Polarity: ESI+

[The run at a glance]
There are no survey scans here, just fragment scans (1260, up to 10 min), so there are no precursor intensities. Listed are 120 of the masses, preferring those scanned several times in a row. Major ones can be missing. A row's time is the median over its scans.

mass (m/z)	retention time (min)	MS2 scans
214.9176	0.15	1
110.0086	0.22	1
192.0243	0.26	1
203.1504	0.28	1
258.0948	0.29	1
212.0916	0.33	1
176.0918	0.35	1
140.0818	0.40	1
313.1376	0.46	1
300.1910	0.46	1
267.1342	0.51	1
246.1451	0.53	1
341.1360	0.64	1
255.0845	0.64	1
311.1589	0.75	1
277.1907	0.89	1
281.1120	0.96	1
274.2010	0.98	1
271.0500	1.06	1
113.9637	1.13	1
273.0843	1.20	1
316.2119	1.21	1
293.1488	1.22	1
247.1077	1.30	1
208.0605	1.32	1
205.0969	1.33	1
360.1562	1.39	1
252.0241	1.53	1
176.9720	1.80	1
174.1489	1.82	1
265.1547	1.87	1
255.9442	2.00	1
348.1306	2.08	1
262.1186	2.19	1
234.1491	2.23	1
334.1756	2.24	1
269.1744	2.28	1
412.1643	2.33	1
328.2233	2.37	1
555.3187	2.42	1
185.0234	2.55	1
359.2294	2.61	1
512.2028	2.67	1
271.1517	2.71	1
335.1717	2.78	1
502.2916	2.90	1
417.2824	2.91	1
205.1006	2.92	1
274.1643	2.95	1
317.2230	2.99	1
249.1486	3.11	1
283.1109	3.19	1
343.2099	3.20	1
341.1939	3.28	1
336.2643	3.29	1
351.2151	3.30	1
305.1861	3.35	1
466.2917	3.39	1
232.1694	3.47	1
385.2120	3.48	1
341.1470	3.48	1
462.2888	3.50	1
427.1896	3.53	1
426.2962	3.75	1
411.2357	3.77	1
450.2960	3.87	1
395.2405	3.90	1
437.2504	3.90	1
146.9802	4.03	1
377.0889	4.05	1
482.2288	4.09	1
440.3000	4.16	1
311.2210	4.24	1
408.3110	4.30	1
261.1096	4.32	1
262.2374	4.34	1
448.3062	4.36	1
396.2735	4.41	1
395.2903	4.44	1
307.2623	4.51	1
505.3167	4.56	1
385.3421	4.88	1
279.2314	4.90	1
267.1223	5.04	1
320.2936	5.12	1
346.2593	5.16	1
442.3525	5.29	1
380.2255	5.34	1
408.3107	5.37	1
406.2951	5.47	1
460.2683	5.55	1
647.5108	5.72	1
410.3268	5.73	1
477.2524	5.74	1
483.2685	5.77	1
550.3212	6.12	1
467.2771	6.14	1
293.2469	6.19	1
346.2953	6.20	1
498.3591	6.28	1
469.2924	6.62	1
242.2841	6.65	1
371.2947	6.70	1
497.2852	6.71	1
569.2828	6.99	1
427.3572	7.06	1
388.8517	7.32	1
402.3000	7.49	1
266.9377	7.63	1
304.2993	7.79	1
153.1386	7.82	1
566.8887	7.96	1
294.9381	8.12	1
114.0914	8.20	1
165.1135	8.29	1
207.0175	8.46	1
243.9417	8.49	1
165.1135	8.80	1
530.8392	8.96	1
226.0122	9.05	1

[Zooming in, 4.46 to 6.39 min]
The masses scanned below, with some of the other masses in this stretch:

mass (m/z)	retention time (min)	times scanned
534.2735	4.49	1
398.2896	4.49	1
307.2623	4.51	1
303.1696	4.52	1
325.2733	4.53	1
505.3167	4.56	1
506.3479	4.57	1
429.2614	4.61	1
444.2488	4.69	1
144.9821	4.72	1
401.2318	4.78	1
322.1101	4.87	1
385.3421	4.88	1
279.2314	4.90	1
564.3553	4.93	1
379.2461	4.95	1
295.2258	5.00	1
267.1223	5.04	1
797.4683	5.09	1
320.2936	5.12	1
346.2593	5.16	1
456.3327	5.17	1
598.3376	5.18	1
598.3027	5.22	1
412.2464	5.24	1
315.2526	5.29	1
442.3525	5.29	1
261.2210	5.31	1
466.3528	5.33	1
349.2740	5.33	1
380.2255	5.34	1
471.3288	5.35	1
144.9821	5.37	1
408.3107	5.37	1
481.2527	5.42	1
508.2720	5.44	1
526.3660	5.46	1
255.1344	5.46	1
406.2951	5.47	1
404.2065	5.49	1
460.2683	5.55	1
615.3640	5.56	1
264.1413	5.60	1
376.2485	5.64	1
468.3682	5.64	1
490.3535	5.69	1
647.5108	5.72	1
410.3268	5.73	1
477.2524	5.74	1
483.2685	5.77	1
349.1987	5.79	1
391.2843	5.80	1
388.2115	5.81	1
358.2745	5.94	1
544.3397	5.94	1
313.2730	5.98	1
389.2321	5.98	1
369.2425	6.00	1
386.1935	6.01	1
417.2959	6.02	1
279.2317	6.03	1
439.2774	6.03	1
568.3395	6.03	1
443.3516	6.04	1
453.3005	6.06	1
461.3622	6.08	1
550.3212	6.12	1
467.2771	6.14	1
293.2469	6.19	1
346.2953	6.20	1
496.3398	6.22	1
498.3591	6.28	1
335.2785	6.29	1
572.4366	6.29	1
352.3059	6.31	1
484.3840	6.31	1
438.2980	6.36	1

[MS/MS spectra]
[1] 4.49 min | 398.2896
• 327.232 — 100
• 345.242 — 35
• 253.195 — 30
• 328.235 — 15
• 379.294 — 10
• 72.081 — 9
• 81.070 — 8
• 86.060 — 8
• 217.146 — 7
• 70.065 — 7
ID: Ion C22H40NO5+, likely [M+NH4]+ of C22H36O5; structure open. Likely class: Steroids and steroid derivatives.
Peak formulas, by exact mass: m/z 81.070 C6H9+; m/z 253.195 C19H25+; m/z 327.232 C22H31O2+; m/z 345.242 C22H33O3+ (loss of 2 H2O + NH3)
Possible structures for C22H36O5 [M+NH4]+ (probability): Bisnorcholic acid, CC(C(=O)O)C1CCC2C3C(O)CC4CC(O)CCC4(C)C3CC(O)C12C: 0.19; Dinoravicholic acid, CC(C(=O)O)C1C(O)CC2C3C(O)CC4CC(O)CCC4(C)C3CCC21C: 0.05; CC12CCC(O)CC1CC(O)C1C3CCC(CCCC(=O)O)C3C(O)CC12: 0.05; Dinorhyocholic acid, CC(C(=O)O)C1CCC2C3C(O)C(O)C4CC(O)CCC4(C)C3CCC12C: 0.03; CC(C(=O)O)C1CCC2C3CCC4CC(O)(O)CCC4(C)C3CC(O)C12C: 0.03; something else: 0.65

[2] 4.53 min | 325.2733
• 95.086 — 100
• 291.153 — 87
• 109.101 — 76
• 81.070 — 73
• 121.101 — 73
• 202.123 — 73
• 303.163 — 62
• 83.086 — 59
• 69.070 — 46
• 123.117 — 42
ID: Ion C20H37O3+, likely [M+H]+ of C20H36O3; structure open.
Peak formulas, by exact mass: m/z 69.070 C5H9+; m/z 81.070 C6H9+; m/z 83.086 C6H11+; m/z 95.086 C7H11+; m/z 109.101 C8H13+; m/z 121.101 C9H13+; m/z 123.117 C9H15+

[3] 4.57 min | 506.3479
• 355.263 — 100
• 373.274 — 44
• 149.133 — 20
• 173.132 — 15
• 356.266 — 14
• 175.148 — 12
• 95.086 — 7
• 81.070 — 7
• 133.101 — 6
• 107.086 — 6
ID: Ion C29H48NO6+, likely [M+NH4]+ of C29H44O6; structure open.
Peak formulas, by exact mass: m/z 81.070 C6H9+; m/z 95.086 C7H11+; m/z 107.086 C8H11+; m/z 133.101 C10H13+; m/z 149.133 C11H17+; m/z 173.132 C13H17+; m/z 175.148 C13H19+; m/z 355.263 C24H35O2+; m/z 373.274 C24H37O3+

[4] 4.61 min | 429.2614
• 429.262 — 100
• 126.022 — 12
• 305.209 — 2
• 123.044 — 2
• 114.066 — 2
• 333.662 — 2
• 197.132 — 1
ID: Ion formula probably C24H38NaO5+.

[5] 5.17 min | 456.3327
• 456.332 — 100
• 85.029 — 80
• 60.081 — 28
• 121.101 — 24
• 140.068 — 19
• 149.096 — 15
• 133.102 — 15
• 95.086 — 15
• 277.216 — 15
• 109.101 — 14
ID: Level 3: CAR 18:2;O2 | C25H45NO6 | [M+H]+. The places of the oxygens and of any double bond are not determined.
Peak formulas, by exact mass: m/z 60.081 C3H10N+; m/z 85.029 C4H5O2+; m/z 95.086 C7H11+; m/z 109.101 C8H13+; m/z 121.101 C9H13+; m/z 133.102 C10H13+; m/z 149.096 C10H13O+; m/z 277.216 C18H29O2+; m/z 456.332 C25H46NO6+ (precursor)

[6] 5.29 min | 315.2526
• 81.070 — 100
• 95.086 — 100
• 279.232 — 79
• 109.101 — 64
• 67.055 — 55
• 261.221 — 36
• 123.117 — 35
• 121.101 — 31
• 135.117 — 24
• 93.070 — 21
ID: Ion C18H35O4+, likely [M+H]+ of C18H34O4; structure open.
Peak formulas, by exact mass: m/z 67.055 C5H7+; m/z 81.070 C6H9+; m/z 93.070 C7H9+; m/z 95.086 C7H11+; m/z 109.101 C8H13+; m/z 121.101 C9H13+; m/z 123.117 C9H15+; m/z 135.117 C10H15+; m/z 261.221 C18H29O+ (loss of 3 H2O); m/z 279.232 C18H31O2+ (loss of 2 H2O)
Possible structures for C18H34O4 [M+H]+ (probability): 18-hydroxy-(9,10)-epoxy-octadecanoate, O=C(O)CCCCCCCC1OC1CCCCCCCCO: 0.10; something else: 0.90

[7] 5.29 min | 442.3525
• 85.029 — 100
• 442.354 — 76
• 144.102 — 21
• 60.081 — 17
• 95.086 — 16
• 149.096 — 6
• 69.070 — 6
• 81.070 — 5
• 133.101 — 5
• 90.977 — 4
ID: acylcarnitine; CAR 18:1;O; C25H47NO5; [M+H]+.
Peak formulas, by exact mass: m/z 60.081 C3H10N+; m/z 69.070 C5H9+; m/z 81.070 C6H9+; m/z 85.029 C4H5O2+; m/z 95.086 C7H11+; m/z 133.101 C10H13+; m/z 144.102 C7H14NO2+; m/z 149.096 C10H13O+; m/z 442.354 C25H48NO5+ (precursor)

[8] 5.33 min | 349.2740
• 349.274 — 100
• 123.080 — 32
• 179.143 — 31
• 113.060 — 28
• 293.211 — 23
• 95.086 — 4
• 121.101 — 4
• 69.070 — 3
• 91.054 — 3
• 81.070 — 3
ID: Composition C22H37O3+; not identified further.
Peak formulas, by exact mass: m/z 69.070 C5H9+; m/z 81.070 C6H9+; m/z 91.054 C7H7+; m/z 95.086 C7H11+; m/z 113.060 C6H9O2+; m/z 121.101 C9H13+; m/z 123.080 C8H11O+; m/z 179.143 C12H19O+; m/z 293.211 C18H29O3+ (loss of C4H8); m/z 349.274 C22H37O3+ (precursor)

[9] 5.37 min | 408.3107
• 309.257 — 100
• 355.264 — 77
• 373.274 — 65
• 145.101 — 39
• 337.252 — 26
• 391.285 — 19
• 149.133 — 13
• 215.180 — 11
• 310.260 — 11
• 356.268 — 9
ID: Level 3: C24H38O4 | [M+NH4]+ | 12-Ketolithocholic acid or isomer | CC(CCC(=O)O)C1CCC2C3CCC4CC(O)CCC4(C)C3CC(=O)C12C. (Lipids and lipid-like molecules > Steroids and steroid derivatives).
Peak formulas, by exact mass: m/z 145.101 C11H13+; m/z 149.133 C11H17+; m/z 215.180 C16H23+; m/z 309.257 C23H33+; m/z 337.252 C24H33O+; m/z 355.264 C24H35O2+ (loss of 2 H2O + NH3); m/z 373.274 C24H37O3+ (loss of H2O + NH3); m/z 391.285 C24H39O4+ (loss of NH3)

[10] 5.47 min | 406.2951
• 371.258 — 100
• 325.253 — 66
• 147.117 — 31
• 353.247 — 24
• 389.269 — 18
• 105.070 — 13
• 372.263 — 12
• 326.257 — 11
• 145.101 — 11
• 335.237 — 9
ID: Composition C24H40NO4+; not identified further. Likely class: Steroids and steroid derivatives.
Peak formulas, by exact mass: m/z 105.070 C8H9+; m/z 145.101 C11H13+; m/z 147.117 C11H15+; m/z 325.253 C23H33O+; m/z 335.237 C24H31O+; m/z 353.247 C24H33O2+ (loss of 2 H2O + NH3); m/z 371.258 C24H35O3+ (loss of H2O + NH3); m/z 389.269 C24H37O4+ (loss of NH3)

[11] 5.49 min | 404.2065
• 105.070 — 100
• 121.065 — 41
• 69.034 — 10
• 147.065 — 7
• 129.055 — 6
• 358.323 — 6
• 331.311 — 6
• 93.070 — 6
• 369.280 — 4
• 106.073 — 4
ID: Ion C22H30NO6+, likely [M+NH4]+ of C22H26O6; structure open.
Peak formulas, by exact mass: m/z 69.034 C4H5O+; m/z 93.070 C7H9+; m/z 105.070 C8H9+; m/z 121.065 C8H9O+; m/z 129.055 C6H9O3+; m/z 147.065 C6H11O4+
Possible structures for C22H26O6 [M+NH4]+ (probability): Cc1ccc(C2OC3COC(c4ccc(C)cc4)OC3C(C(O)CO)O2)cc1: 0.47; Cc1ccc(C2OCC(C(O)C(O)C3COC(c4ccc(C)cc4)O3)O2)cc1: 0.09; Cc1ccccc1C1OC2COC(c3ccccc3C)OC2C(C(O)CO)O1: 0.04; Cc1ccc(C2OCC(C3OC(c4ccc(C)cc4)OC3C(O)CO)O2)cc1: 0.03; something else: 0.37

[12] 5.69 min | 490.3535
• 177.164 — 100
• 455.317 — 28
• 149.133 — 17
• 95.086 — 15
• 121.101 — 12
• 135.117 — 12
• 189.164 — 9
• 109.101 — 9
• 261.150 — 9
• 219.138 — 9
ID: Ion C29H48NO5+, likely [M+NH4]+ of C29H44O5; structure open.
Peak formulas, by exact mass: m/z 95.086 C7H11+; m/z 109.101 C8H13+; m/z 121.101 C9H13+; m/z 135.117 C10H15+; m/z 149.133 C11H17+; m/z 177.164 C13H21+; m/z 189.164 C14H21+; m/z 219.138 C14H19O2+; m/z 261.150 C16H21O3+; m/z 455.317 C29H43O4+ (loss of H2O + NH3)

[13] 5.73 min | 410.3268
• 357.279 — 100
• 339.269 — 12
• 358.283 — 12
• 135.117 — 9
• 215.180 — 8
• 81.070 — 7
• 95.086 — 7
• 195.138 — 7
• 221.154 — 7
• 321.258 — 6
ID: Putatively Deoxycholic acid (C24H40O4, [M+NH4]+): CC(CCC(=O)O)C1CCC2C3CCC4CC(O)CCC4(C)C3CC(O)C12C Could also be ChenoDeoxyCholic acid (CC(CCC(=O)O)C1CCC2C3C(O)CC4CC(O)CCC4(C)C3CCC12C). Belongs to Lipids and lipid-like molecules > Steroids and steroid derivatives.
Peak formulas, by exact mass: m/z 81.070 C6H9+; m/z 95.086 C7H11+; m/z 135.117 C10H15+; m/z 195.138 C12H19O2+; m/z 215.180 C16H23+; m/z 221.154 C14H21O2+; m/z 321.258 C24H33+; m/z 339.269 C24H35O+; m/z 357.279 C24H37O2+ (loss of 2 H2O + NH3)

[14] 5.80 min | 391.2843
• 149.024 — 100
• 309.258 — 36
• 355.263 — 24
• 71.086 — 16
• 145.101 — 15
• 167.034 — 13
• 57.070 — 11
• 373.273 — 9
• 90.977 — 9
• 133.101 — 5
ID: Tentative: 12-Ketolithocholic acid (C24H38O4, [M+H]+), CC(CCC(=O)O)C1CCC2C3CCC4CC(O)CCC4(C)C3CC(=O)C12C, or a close isomer. (Lipids and lipid-like molecules > Steroids and steroid derivatives).
Peak formulas, by exact mass: m/z 133.101 C10H13+; m/z 145.101 C11H13+; m/z 149.024 C8H5O3+; m/z 167.034 C8H7O4+; m/z 309.258 C23H33+; m/z 355.263 C24H35O2+ (loss of 2 H2O); m/z 373.273 C24H37O3+ (loss of H2O)

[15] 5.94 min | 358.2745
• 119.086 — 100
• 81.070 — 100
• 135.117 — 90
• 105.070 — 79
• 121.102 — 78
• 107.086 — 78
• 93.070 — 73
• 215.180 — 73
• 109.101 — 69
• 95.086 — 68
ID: Formula only (level 4): C23H35NO2, [M+H]+.
Peak formulas, by exact mass: m/z 81.070 C6H9+; m/z 93.070 C7H9+; m/z 95.086 C7H11+; m/z 105.070 C8H9+; m/z 107.086 C8H11+; m/z 109.101 C8H13+; m/z 119.086 C9H11+; m/z 121.102 C9H13+; m/z 135.117 C10H15+; m/z 215.180 C16H23+

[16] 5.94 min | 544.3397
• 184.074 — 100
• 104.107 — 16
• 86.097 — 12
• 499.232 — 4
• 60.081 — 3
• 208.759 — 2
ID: [M+H]+ of LPC 20:4, C28H50NO7P (rule-based lipid annotation). Double-bond position and branching are not determined.
Peak formulas, by exact mass: m/z 86.097 C5H12N+; m/z 104.107 C5H14NO+; m/z 184.074 C5H15NO4P+

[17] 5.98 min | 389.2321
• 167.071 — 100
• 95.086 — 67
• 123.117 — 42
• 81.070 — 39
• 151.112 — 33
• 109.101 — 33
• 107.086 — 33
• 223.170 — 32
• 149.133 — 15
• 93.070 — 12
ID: Composition C23H33O5+; not identified further.
Peak formulas, by exact mass: m/z 81.070 C6H9+; m/z 93.070 C7H9+; m/z 95.086 C7H11+; m/z 107.086 C8H11+; m/z 109.101 C8H13+; m/z 123.117 C9H15+; m/z 149.133 C11H17+; m/z 151.112 C10H15O+; m/z 167.071 C9H11O3+; m/z 223.170 C14H23O2+

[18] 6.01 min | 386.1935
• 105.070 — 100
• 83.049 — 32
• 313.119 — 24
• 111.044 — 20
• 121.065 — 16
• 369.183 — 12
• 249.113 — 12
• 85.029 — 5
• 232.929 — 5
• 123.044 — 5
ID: Ion C22H28NO5+, likely [M+NH4]+ of C22H24O5; structure open.
Peak formulas, by exact mass: m/z 83.049 C5H7O+; m/z 85.029 C4H5O2+; m/z 105.070 C8H9+; m/z 111.044 C6H7O2+; m/z 121.065 C8H9O+; m/z 123.044 C7H7O2+; m/z 249.113 C14H17O4+

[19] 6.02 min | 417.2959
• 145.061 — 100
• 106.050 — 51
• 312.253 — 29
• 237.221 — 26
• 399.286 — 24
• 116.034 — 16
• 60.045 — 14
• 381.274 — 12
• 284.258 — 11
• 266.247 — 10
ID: Ion C21H41N2O6+, likely [M+H]+ of C21H40N2O6; structure open. Likely class: Carboxylic acids and derivatives.
Peak formulas, by exact mass: m/z 60.045 C2H6NO+; m/z 106.050 C3H8NO3+; m/z 116.034 C4H6NO3+; m/z 145.061 C5H9N2O3+; m/z 237.221 C16H29O+; m/z 266.247 C17H32NO+; m/z 284.258 C17H34NO2+; m/z 312.253 C18H34NO3+; m/z 381.274 C21H37N2O4+ (loss of 2 H2O); m/z 399.286 C21H39N2O5+ (loss of H2O)
Possible structures for C21H40N2O6 [M+H]+ (probability): CCCCCCCCCCCCCC(O)CC(=O)NCC(=O)NC(CO)C(=O)O (in silico): 0.15; CC(C)CCCCCCCCCCC(O)CC(=O)NCC(=O)NC(CO)C(=O)O (in silico): 0.06; something else: 0.79

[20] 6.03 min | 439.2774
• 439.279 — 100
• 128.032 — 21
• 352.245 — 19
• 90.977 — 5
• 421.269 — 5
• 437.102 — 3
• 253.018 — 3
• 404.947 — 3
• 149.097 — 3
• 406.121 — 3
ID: Elutes with scan 19, and together they fit one molecule, C21H40N2O6, as [M+H]+ there and [M+Na]+ here. The ion is then C21H40N2NaO6+.
Peak formulas, by exact mass: m/z 128.032 C3H7NNaO3+; m/z 149.097 C10H13O+; m/z 352.245 C18H35NNaO4+ (loss of C3H5NO2); m/z 421.269 C21H38N2NaO5+ (loss of H2O); m/z 439.279 C21H40N2NaO6+ (precursor)
Possible structures for C21H40N2O6 [M+Na]+ (probability): CCCCCCCCCCCCCC(O)CC(=O)NCC(=O)NC(CO)C(=O)O (in silico): 0.07; CC(C)CCCCCCCCCCC(O)CC(=O)NCC(=O)NC(CO)C(=O)O (in silico): 0.05; something else: 0.88

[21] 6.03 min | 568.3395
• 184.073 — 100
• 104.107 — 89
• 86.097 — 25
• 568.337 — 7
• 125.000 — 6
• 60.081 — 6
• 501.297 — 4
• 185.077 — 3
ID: Fragments are those of a lysophosphatidylcholine. Mass fits LPC 22:6, C30H50NO7P, as [M+H]+.
Peak formulas, by exact mass: m/z 60.081 C3H10N+; m/z 86.097 C5H12N+; m/z 104.107 C5H14NO+; m/z 125.000 C2H6O4P+; m/z 184.073 C5H15NO4P+; m/z 568.337 C30H51NO7P+ (precursor)

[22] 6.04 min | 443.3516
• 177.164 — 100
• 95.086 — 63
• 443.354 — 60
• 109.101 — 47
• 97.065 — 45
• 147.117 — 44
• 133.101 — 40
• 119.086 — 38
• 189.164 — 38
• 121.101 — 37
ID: Level 3: related to the [M+H]+ ion of 22-Hydoxy-2-hopen-1-one, CC(C)(O)C1CCC2(C)C1CCC1(C)C2CCC2C3(C)C(=O)C=CC(C)(C)C3CCC21C, with +O -CH2 (+1.9793 Da). So [M+H]+ of C29H46O3. The link is tentative.
Peak formulas, by exact mass: m/z 95.086 C7H11+; m/z 97.065 C6H9O+; m/z 109.101 C8H13+; m/z 119.086 C9H11+; m/z 121.101 C9H13+; m/z 133.101 C10H13+; m/z 147.117 C11H15+; m/z 177.164 C13H21+; m/z 189.164 C14H21+; m/z 443.354 C29H47O3+ (precursor)

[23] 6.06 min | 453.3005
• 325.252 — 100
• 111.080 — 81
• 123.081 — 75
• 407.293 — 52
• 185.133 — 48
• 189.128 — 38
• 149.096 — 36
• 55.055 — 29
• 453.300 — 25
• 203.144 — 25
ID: Ion C29H41O4+, likely [M+H]+ of C29H40O4; structure open.
Peak formulas, by exact mass: m/z 55.055 C4H7+; m/z 111.080 C7H11O+; m/z 123.081 C8H11O+; m/z 149.096 C10H13O+; m/z 185.133 C14H17+; m/z 189.128 C13H17O+; m/z 203.144 C14H19O+; m/z 325.252 C23H33O+; m/z 407.293 C28H39O2+ (loss of CH2O2); m/z 453.300 C29H41O4+ (precursor)

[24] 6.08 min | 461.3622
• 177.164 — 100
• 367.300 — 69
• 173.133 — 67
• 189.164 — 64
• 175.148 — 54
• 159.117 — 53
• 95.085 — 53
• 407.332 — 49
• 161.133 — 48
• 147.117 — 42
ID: Ion C29H49O4+, likely [M+H]+ of C29H48O4; structure open.
Peak formulas, by exact mass: m/z 95.085 C7H11+; m/z 147.117 C11H15+; m/z 159.117 C12H15+; m/z 161.133 C12H17+; m/z 173.133 C13H17+; m/z 175.148 C13H19+; m/z 177.164 C13H21+; m/z 189.164 C14H21+; m/z 367.300 C26H39O+; m/z 407.332 C29H43O+ (loss of 3 H2O)

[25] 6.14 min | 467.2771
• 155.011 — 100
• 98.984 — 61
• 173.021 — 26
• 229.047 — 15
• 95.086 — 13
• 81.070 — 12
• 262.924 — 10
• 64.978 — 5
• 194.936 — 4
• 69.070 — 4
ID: Ion C22H44O8P+, likely [M+H]+ of C22H43O8P; structure open. Likely class: Glycerophospholipids.
Peak formulas, by exact mass: m/z 81.070 C6H9+; m/z 95.086 C7H11+; m/z 98.984 H4O4P+; m/z 155.011 C3H8O5P+; m/z 173.021 C3H10O6P+; m/z 229.047 C6H14O7P+

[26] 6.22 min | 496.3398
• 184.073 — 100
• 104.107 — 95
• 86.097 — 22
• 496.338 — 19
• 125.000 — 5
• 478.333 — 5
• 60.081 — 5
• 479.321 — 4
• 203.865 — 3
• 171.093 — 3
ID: Level 3: LPC 16:0 | C24H50NO7P | [M+H]+. Branching and the place of the chain on the backbone are not determined.
Peak formulas, by exact mass: m/z 60.081 C3H10N+; m/z 86.097 C5H12N+; m/z 104.107 C5H14NO+; m/z 125.000 C2H6O4P+; m/z 184.073 C5H15NO4P+; m/z 496.338 C24H51NO7P+ (precursor)

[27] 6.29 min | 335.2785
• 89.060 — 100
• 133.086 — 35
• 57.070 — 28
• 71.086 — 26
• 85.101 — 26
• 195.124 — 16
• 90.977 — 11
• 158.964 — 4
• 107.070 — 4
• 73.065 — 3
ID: Tentatively 2-[2-[2-(2-decoxyethoxy)ethoxy]ethoxy]ethanol, CCCCCCCCCCOCCOCCOCCOCCO or a related isomer (C18H38O5, [M+H]+). Likely class: Organooxygen compounds.
Peak formulas, by exact mass: m/z 57.070 C4H9+; m/z 71.086 C5H11+; m/z 85.101 C6H13+; m/z 195.124 C8H19O5+

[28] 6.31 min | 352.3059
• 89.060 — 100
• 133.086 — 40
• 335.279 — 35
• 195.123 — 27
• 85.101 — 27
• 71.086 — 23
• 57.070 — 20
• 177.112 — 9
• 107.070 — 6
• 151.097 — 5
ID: Elutes with scan 27, and together they fit one molecule, C18H38O5, as [M+H]+ there and [M+NH4]+ here. So this ion is probably C18H42NO5+.
Peak formulas, by exact mass: m/z 57.070 C4H9+; m/z 71.086 C5H11+; m/z 85.101 C6H13+; m/z 107.070 C4H11O3+; m/z 151.097 C6H15O4+; m/z 195.123 C8H19O5+; m/z 335.279 C18H39O5+ (loss of NH3)
Possible structures for C18H38O5 [M+NH4]+ (probability): 2-[2-[2-(2-decoxyethoxy)ethoxy]ethoxy]ethanol, CCCCCCCCCCOCCOCCOCCOCCO: 0.37; 2-[2-[2-[2-(8-methylnonoxy)ethoxy]ethoxy]ethoxy]ethanol, CC(C)CCCCCCCOCCOCCOCCOCCO: 0.05; something else: 0.58

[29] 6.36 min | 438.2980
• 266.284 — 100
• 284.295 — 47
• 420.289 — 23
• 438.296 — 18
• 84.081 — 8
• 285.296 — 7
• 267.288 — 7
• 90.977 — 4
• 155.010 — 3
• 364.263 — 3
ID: Lipid LPE O-16:1 (C21H44NO6P, [M+H]+), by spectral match. The chain is known only by its carbons and double bonds. Compound class: ether lysophosphatidylethanolamine.
Peak formulas, by exact mass: m/z 84.081 C5H10N+; m/z 155.010 C3H8O5P+; m/z 266.284 C18H36N+; m/z 284.295 C18H38NO+; m/z 364.263 C18H39NO4P+ (loss of C3H6O2); m/z 420.289 C21H43NO5P+ (loss of H2O); m/z 438.296 C21H45NO6P+ (precursor)

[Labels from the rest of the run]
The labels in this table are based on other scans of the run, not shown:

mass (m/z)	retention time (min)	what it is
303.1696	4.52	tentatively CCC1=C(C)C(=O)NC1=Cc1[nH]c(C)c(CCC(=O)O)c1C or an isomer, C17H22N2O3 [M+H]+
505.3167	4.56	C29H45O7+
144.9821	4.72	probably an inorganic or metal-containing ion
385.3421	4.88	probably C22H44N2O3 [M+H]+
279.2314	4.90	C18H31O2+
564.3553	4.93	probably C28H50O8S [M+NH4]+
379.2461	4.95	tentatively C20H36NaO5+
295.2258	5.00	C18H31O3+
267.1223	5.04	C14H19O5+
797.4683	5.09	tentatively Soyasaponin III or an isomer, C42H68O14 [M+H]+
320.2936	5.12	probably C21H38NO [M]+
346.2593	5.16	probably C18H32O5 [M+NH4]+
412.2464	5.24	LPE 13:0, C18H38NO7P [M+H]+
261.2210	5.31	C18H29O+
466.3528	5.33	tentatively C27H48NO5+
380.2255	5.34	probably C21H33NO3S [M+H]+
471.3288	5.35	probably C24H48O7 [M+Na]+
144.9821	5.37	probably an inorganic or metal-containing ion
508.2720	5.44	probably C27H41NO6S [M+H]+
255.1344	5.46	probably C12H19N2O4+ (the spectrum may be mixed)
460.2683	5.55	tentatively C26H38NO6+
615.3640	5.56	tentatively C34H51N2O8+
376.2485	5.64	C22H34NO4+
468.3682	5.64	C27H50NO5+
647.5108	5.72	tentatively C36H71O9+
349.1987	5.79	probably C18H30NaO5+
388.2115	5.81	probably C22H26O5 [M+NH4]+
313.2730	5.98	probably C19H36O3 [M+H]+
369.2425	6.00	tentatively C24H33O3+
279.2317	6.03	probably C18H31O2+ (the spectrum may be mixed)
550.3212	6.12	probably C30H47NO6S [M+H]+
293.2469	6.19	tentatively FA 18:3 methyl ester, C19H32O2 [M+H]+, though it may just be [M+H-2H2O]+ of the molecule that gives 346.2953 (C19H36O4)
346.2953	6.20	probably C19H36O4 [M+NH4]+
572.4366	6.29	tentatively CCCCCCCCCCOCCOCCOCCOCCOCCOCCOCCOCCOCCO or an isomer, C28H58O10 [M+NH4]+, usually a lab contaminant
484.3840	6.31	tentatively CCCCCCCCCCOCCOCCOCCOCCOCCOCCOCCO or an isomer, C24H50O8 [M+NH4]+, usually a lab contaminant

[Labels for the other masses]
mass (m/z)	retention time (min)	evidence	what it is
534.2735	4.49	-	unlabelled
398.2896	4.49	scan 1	probably C22H36O5 [M+NH4]+
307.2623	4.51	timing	probably [M+H-H2O]+ of the molecule that gives 325.2733 (C20H36O3)
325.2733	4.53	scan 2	probably C20H36O3 [M+H]+
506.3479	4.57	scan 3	probably C29H44O6 [M+NH4]+
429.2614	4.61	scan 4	tentatively C24H38NaO5+
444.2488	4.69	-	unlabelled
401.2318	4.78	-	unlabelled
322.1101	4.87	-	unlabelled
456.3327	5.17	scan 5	CAR 18:2;O2, C25H45NO6 [M+H]+
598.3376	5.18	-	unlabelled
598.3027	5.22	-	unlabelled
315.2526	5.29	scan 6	probably C18H34O4 [M+H]+
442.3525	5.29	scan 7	CAR 18:1;O, C25H47NO5 [M+H]+
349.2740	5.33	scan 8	C22H37O3+
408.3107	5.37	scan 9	tentatively 12-Ketolithocholic acid or an isomer, C24H38O4 [M+NH4]+
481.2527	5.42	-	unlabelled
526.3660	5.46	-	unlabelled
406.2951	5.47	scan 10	C24H40NO4+
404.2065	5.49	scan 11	probably C22H26O6 [M+NH4]+
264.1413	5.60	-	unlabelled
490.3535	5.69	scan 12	probably C29H44O5 [M+NH4]+
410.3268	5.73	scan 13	putatively Deoxycholic acid or an isomer, C24H40O4 [M+NH4]+
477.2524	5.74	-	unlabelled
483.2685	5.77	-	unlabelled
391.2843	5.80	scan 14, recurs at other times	tentatively 12-Ketolithocholic acid or an isomer, C24H38O4 [M+H]+ (perhaps background, or a peak's tail)
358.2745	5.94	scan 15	probably C23H35NO2 [M+H]+
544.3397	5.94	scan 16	LPC 20:4, C28H50NO7P [M+H]+
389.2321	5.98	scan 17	C23H33O5+
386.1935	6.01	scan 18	probably C22H24O5 [M+NH4]+
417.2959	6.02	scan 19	probably C21H40N2O6 [M+H]+
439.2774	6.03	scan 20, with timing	probably [M+Na]+ of the molecule that gives 417.2959 (C21H40N2O6)
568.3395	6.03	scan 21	LPC 22:6, C30H50NO7P [M+H]+
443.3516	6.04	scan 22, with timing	probably [M+H-H2O]+ of the molecule that gives 461.3622 (C29H48O4)
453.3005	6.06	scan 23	probably C29H40O4 [M+H]+
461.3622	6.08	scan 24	probably C29H48O4 [M+H]+
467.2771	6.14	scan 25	probably C22H43O8P [M+H]+
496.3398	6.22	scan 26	LPC 16:0, C24H50NO7P [M+H]+
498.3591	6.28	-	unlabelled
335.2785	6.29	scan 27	tentatively 2-[2-[2-(2-decoxyethoxy)ethoxy]ethoxy]ethanol or an isomer, C18H38O5 [M+H]+, usually a lab contaminant
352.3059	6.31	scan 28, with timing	probably [M+NH4]+ of the molecule that gives 335.2785 (C18H38O5), usually a lab contaminant
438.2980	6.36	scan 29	putatively LPE O-16:1, C21H44NO6P [M+H]+

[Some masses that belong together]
- At 4.53 min, 2 masses probably come from one molecule, C20H36O3: 325.2733 [M+H]+ and 307.2623 [M+H-H2O]+.
- At 6.02 min, 2 masses probably come from one molecule, C21H40N2O6: 417.2959 [M+H]+ and 439.2774 [M+Na]+.
- At 6.08 min, 2 masses probably come from one molecule, C29H48O4: 461.3622 [M+H]+ and 443.3516 [M+H-H2O]+.
- At 6.29 min, 2 masses probably come from one molecule, tentatively 2-[2-[2-(2-decoxyethoxy)ethoxy]ethoxy]ethanol or an isomer (C18H38O5), usually a lab contaminant: 335.2785 [M+H]+ and 352.3059 [M+NH4]+.